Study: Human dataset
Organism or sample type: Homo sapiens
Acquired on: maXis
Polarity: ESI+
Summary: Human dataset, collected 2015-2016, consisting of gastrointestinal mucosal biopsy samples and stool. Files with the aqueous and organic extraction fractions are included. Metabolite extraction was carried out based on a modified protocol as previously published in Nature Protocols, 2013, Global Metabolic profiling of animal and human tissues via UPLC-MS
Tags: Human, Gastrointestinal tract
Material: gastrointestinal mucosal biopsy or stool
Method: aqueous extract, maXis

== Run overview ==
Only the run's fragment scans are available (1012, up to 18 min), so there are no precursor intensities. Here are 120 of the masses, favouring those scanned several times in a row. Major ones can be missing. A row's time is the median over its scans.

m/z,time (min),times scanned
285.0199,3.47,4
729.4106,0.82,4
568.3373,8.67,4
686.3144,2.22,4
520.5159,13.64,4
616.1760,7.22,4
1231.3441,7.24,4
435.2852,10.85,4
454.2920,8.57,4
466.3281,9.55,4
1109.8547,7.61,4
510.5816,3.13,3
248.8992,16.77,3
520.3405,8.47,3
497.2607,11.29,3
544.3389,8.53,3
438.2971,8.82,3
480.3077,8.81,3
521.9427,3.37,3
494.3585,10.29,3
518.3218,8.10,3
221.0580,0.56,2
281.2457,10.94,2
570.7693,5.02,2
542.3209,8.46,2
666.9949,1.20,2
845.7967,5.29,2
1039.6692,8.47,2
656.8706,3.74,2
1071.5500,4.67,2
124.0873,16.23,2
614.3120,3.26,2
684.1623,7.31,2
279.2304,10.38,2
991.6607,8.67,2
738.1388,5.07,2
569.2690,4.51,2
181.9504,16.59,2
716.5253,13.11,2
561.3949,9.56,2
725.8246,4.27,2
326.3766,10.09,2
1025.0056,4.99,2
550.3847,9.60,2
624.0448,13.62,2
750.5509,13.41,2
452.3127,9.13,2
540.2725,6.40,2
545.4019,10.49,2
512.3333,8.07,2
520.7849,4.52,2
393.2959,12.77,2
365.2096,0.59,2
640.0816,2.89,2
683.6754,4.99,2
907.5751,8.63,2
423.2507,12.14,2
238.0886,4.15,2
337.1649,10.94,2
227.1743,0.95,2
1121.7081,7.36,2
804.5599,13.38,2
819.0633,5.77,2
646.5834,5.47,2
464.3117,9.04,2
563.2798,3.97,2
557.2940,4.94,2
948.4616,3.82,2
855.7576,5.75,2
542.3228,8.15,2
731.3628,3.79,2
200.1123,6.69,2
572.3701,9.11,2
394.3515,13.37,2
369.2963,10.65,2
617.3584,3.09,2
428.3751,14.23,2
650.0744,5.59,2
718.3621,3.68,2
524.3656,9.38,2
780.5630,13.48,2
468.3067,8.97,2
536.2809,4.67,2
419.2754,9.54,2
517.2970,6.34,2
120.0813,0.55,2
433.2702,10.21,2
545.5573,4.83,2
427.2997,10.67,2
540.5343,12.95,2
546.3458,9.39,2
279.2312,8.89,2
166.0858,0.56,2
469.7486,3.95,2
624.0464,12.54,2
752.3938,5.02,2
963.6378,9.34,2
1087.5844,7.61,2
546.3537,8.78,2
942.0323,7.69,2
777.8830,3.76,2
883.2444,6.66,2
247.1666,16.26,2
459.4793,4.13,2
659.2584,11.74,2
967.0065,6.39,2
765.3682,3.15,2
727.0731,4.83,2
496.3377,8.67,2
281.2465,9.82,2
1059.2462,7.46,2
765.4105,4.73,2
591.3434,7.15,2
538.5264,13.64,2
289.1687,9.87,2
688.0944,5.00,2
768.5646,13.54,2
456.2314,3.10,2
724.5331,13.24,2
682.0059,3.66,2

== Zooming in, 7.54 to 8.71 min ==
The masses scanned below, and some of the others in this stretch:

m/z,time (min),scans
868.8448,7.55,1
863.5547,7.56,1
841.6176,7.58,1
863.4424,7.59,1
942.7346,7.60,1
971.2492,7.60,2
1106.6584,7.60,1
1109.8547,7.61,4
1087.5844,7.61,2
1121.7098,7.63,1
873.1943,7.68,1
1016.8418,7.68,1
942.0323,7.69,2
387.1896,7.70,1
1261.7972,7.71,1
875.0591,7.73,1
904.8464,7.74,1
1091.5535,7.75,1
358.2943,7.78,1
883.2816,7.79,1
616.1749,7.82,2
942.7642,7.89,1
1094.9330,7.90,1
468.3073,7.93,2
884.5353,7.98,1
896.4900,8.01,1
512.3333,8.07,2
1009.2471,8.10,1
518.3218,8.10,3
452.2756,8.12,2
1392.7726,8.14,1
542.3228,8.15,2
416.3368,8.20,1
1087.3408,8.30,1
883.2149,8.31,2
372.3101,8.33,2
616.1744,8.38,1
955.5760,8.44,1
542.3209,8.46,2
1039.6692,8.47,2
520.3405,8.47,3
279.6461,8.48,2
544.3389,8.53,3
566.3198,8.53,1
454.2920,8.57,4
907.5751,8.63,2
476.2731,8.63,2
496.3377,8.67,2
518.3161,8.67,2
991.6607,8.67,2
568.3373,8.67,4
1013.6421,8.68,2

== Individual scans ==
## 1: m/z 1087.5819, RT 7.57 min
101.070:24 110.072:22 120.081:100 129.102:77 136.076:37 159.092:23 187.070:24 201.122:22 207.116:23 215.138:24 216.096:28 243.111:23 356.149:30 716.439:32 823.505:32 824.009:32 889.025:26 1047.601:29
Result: Low-mass fragments fit 101.070 C4H9N2O+.

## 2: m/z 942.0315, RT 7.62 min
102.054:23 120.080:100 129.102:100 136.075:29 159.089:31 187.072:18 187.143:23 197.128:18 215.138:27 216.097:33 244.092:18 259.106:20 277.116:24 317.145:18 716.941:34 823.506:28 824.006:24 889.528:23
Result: Low-mass fragments fit 102.054 C4H8NO2+.

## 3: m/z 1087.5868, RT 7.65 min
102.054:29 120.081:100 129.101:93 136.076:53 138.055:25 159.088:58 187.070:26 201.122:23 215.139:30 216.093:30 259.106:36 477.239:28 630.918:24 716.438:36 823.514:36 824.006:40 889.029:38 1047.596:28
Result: Low-mass fragments fit 136.076 C8H10NO+, 102.054 C4H8NO2+. Commonly read as 136.076 (tyrosine immonium), though other structures fit.

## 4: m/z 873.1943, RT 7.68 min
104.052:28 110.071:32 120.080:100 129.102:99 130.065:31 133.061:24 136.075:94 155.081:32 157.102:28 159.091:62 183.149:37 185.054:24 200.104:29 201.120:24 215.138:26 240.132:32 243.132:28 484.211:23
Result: Low-mass fragments fit 130.065 C9H8N+. Commonly read as 130.065 (indole methylene), though other structures fit.

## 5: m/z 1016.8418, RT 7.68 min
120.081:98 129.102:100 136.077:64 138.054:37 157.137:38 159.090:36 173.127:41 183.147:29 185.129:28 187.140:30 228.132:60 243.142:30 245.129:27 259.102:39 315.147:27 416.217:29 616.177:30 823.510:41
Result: No confident match or formula.

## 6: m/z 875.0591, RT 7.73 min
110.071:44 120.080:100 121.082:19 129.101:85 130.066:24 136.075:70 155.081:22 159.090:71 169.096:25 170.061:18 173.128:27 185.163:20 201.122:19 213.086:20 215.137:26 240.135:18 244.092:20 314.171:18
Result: Unknown.

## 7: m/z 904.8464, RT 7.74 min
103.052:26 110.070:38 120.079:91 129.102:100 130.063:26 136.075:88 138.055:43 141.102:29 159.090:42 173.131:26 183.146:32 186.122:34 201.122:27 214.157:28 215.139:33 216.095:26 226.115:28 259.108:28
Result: Low-mass fragments fit 141.102 C7H13N2O+.

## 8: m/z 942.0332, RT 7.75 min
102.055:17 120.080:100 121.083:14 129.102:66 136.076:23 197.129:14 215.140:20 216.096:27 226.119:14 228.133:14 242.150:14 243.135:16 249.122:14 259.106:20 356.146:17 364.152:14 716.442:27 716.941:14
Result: Low-mass fragments fit 102.055 C4H8NO2+.

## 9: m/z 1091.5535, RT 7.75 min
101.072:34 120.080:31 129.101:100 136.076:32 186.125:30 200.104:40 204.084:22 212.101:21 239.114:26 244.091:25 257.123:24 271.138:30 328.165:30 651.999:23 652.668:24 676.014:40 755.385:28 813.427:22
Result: Low-mass fragments fit 136.076 C8H10NO+, 101.072 C4H9N2O+. Commonly read as 136.076 (tyrosine immonium), though other structures fit.

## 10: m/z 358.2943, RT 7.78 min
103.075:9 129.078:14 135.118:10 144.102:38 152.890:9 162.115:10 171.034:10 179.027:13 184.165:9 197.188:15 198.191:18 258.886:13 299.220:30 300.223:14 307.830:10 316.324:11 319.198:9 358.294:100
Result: Tentative composition C20H40NO4+.

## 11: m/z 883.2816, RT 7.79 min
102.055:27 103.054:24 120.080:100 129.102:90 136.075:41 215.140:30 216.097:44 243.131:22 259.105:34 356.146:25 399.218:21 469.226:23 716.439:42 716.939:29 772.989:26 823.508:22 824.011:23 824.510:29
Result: Low-mass fragments fit 103.054 C8H7+, 102.055 C4H8NO2+.

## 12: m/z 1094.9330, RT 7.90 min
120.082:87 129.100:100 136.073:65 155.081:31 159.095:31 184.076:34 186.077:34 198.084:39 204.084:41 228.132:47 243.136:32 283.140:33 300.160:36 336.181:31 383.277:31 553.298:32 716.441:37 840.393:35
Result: Unassigned.

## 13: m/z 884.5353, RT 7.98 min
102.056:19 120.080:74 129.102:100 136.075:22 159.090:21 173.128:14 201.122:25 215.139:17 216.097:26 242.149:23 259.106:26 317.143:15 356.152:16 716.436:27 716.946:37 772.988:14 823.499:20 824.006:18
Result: Low-mass fragments fit 102.056 C4H8NO2+.

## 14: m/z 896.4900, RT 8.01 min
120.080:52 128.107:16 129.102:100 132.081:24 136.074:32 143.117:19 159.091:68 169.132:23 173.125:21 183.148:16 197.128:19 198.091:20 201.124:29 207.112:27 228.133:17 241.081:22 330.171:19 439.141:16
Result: Low-mass fragments fit 132.081 C9H10N+.

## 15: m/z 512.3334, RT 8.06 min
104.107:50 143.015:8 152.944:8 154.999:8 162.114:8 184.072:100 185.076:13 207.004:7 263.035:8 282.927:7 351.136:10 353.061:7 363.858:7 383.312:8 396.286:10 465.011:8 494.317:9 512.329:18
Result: Tentative composition C24H51NO8P+. (p = 0.80). Likely class: Glycerophospholipids.
Fragment ions:
512.329 = C24H51NO8P+ (precursor)
396.286 = C19H43NO5P+ (C5H8O3 lost)
383.312 = C23H43O4+
207.004 = C6H8O6P+
184.072 = C5H15NO4P+
104.107 = C5H14NO+

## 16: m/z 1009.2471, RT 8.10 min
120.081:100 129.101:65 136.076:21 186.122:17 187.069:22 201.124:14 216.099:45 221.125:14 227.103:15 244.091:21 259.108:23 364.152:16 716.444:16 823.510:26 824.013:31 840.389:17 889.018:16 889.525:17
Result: Low-mass fragments fit 136.076 C8H10NO+. Commonly read as 136.076 (tyrosine immonium), though other structures fit.

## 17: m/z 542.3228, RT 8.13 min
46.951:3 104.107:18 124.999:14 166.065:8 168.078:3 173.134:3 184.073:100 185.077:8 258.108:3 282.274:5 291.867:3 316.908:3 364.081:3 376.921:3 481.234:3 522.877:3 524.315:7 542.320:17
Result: Likely the lipid LPC 20:5 (C28H48NO7P, [M+H]+). (p = 0.78).
Fragment ions:
542.320 = C28H49NO7P+ (precursor)
524.315 = C28H47NO6P+ (H2O lost)
184.073 = C5H15NO4P+
166.065 = C12H8N+
124.999 = C2H6O4P+
104.107 = C5H14NO+

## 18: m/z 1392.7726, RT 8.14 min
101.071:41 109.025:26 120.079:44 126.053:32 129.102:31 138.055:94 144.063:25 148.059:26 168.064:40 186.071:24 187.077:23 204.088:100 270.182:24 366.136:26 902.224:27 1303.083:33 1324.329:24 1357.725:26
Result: Neutral losses: H2O + NH3 to 1357.725. Low-mass fragments fit 138.055 C7H8NO2+, 101.071 C4H9N2O+.

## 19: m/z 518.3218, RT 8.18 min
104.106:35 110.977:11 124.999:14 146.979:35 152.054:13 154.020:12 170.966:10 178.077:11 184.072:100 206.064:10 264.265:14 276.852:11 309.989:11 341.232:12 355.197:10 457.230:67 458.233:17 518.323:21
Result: Tentative composition C26H49NO7P+.

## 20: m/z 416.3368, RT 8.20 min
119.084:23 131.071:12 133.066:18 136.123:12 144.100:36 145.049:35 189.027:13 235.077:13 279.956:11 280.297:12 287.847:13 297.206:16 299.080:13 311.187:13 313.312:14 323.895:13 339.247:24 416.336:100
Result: Tentative composition C23H46NO5+. The call may need more than this one scan.

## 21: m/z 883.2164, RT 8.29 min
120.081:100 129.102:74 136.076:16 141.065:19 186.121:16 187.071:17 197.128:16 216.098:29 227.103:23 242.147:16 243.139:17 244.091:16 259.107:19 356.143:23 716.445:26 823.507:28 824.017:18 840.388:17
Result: Low-mass fragments fit 136.076 C8H10NO+. Commonly read as 136.076 (tyrosine immonium), though other structures fit.

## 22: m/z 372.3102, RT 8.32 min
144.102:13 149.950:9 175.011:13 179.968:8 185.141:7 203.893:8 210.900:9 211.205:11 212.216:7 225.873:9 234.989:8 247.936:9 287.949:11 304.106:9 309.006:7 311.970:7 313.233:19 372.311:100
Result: Tentative composition C21H42NO4+.

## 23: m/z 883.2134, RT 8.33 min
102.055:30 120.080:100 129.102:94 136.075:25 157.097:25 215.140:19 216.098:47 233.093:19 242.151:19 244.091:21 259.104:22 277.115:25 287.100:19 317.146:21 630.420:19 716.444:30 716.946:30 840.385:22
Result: Low-mass fragments fit 102.055 C4H8NO2+.

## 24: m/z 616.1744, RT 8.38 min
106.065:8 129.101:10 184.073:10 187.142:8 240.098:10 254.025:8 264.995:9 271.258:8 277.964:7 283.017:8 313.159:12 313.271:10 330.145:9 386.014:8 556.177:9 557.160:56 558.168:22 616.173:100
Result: Low-mass fragments fit 106.065 C7H8N+.

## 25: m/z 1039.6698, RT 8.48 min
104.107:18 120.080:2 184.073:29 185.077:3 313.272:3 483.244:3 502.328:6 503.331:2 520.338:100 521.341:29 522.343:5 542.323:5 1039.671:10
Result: Tentative composition C52H101N2O14P2+. Some main peaks are unassigned, so the spectrum may be mixed.

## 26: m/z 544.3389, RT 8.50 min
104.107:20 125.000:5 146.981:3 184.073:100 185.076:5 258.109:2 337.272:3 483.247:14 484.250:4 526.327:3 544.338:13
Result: Likely the lipid LPC 20:4 (C28H50NO7P, [M+H]+). (p = 0.89).
Fragment ions:
544.338 = C28H51NO7P+ (precursor)
184.073 = C5H15NO4P+
125.000 = C2H6O4P+
104.107 = C5H14NO+

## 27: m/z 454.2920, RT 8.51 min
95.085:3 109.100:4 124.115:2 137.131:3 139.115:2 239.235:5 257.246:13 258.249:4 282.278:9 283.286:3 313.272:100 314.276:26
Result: LPE 16:0, C21H44NO7P, [M+H]+; lysophosphatidylethanolamine by its class-specific fragments.
Fragment ions:
313.272 = C19H37O3+ (C2H8NO4P lost)
282.278 = C18H36NO+ (C3H9O6P lost)
257.246 = C16H33O2+ (C5H12NO5P lost)
239.235 = C16H31O+

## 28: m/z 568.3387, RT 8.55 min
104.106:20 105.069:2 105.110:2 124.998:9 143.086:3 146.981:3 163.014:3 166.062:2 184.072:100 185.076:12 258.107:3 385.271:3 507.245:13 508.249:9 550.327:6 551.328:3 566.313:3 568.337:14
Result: Likely the lipid LPC 22:6 (C30H50NO7P, [M+H]+). (p = 0.81).
Fragment ions:
568.337 = C30H51NO7P+ (precursor)
550.327 = C30H49NO6P+ (H2O lost)
184.072 = C5H15NO4P+
124.998 = C2H6O4P+
104.106 = C5H14NO+

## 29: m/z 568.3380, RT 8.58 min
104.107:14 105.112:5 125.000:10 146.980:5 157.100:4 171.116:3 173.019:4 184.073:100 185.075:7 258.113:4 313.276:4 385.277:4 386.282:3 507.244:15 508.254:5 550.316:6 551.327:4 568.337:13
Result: Likely the lipid LPC 22:6 (C30H50NO7P, [M+H]+). (p = 0.79).
Fragment ions:
568.337 = C30H51NO7P+ (precursor)
184.073 = C5H15NO4P+
125.000 = C2H6O4P+
104.107 = C5H14NO+

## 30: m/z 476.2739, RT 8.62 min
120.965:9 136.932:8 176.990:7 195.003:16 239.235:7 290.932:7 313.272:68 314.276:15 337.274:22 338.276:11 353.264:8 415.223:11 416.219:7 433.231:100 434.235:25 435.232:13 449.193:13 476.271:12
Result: Appears at about the same time as scan 27, and the two masses fit one molecule, C21H44NO7P, as [M+H]+ there and [M+Na]+ here. Likely the lipid LPE 16:0 (C21H44NO7P, [M+Na]+). (p = 0.87).
Fragment ions:
476.271 = C21H44NNaO7P+ (precursor)
433.231 = C19H39NaO7P+ (C2H5N lost)
415.223 = C19H37NaO6P+ (C2H7NO lost)
353.264 = C19H38NaO4+ (C2H6NO3P lost)
313.272 = C19H37O3+ (C2H7NNaO4P lost)
239.235 = C16H31O+
176.990 = C3H7NaO5P+

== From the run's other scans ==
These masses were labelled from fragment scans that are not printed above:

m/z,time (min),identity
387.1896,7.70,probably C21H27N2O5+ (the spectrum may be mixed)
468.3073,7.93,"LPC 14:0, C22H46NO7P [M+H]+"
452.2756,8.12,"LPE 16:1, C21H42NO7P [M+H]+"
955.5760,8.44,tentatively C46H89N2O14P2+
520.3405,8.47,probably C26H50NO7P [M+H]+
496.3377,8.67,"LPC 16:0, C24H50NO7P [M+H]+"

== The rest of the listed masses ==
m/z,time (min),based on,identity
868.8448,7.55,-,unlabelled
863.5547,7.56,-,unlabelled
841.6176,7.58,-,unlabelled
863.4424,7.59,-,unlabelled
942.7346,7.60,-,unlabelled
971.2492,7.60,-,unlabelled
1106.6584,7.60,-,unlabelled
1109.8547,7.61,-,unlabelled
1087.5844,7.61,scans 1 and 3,unlabelled
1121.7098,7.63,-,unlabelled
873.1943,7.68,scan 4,unlabelled
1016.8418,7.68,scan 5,unlabelled
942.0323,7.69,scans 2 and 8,unlabelled
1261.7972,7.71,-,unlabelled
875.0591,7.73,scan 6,unlabelled
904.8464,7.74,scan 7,unlabelled
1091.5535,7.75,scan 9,unlabelled
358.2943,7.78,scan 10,tentatively C20H40NO4+
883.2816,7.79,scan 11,unlabelled
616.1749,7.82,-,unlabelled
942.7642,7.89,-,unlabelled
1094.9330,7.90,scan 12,unlabelled
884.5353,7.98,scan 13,unlabelled
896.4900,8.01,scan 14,unlabelled
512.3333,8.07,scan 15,tentatively C24H51NO8P+
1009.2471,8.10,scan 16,unlabelled
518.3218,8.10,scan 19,tentatively C26H49NO7P+
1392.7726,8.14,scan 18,unlabelled
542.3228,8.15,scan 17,"likely LPC 20:5, C28H48NO7P [M+H]+"
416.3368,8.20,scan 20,tentatively C23H46NO5+
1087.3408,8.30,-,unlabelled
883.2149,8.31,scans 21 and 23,unlabelled
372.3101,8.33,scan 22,tentatively C21H42NO4+
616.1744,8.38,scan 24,unlabelled
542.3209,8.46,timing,probably [M+Na]+ of the molecule that gives 520.3405 (C26H50NO7P)
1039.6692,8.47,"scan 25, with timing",probably [2M+H]+ of the molecule that gives 520.3405 (C26H50NO7P)
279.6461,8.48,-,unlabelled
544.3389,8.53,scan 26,"likely LPC 20:4, C28H50NO7P [M+H]+"
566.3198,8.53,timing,probably [M+Na]+ of the molecule that gives 544.3389 (likely LPC 20:4)
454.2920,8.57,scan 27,"LPE 16:0, C21H44NO7P [M+H]+"
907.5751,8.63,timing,probably [2M+H]+ of the molecule that gives 454.2920 (LPE 16:0)
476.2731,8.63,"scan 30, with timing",probably [M+Na]+ of the molecule that gives 454.2920 (LPE 16:0)
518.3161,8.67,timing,probably [M+Na]+ of the molecule that gives 496.3377 (LPC 16:0)
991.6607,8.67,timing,probably [2M+H]+ of the molecule that gives 496.3377 (LPC 16:0)
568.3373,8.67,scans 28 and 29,"likely LPC 22:6, C30H50NO7P [M+H]+"
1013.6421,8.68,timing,probably [2M+Na]+ of the molecule that gives 496.3377 (LPC 16:0)

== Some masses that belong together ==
- At 8.47 min, 3 masses probably come from one molecule, C26H50NO7P: 520.3405 [M+H]+, 542.3209 [M+Na]+ and 1039.6692 [2M+H]+.
- At 8.53 min, 2 masses probably come from one molecule, likely LPC 20:4 (C28H50NO7P): 544.3389 [M+H]+ and 566.3198 [M+Na]+.
- At 8.57 min, 3 masses probably come from one molecule, LPE 16:0 (C21H44NO7P): 454.2920 [M+H]+, 476.2731 [M+Na]+ and 907.5751 [2M+H]+.
- At 8.67 min, 4 masses probably come from one molecule, LPC 16:0 (C24H50NO7P): 496.3377 [M+H]+, 518.3161 [M+Na]+, 991.6607 [2M+H]+ and 1013.6421 [2M+Na]+.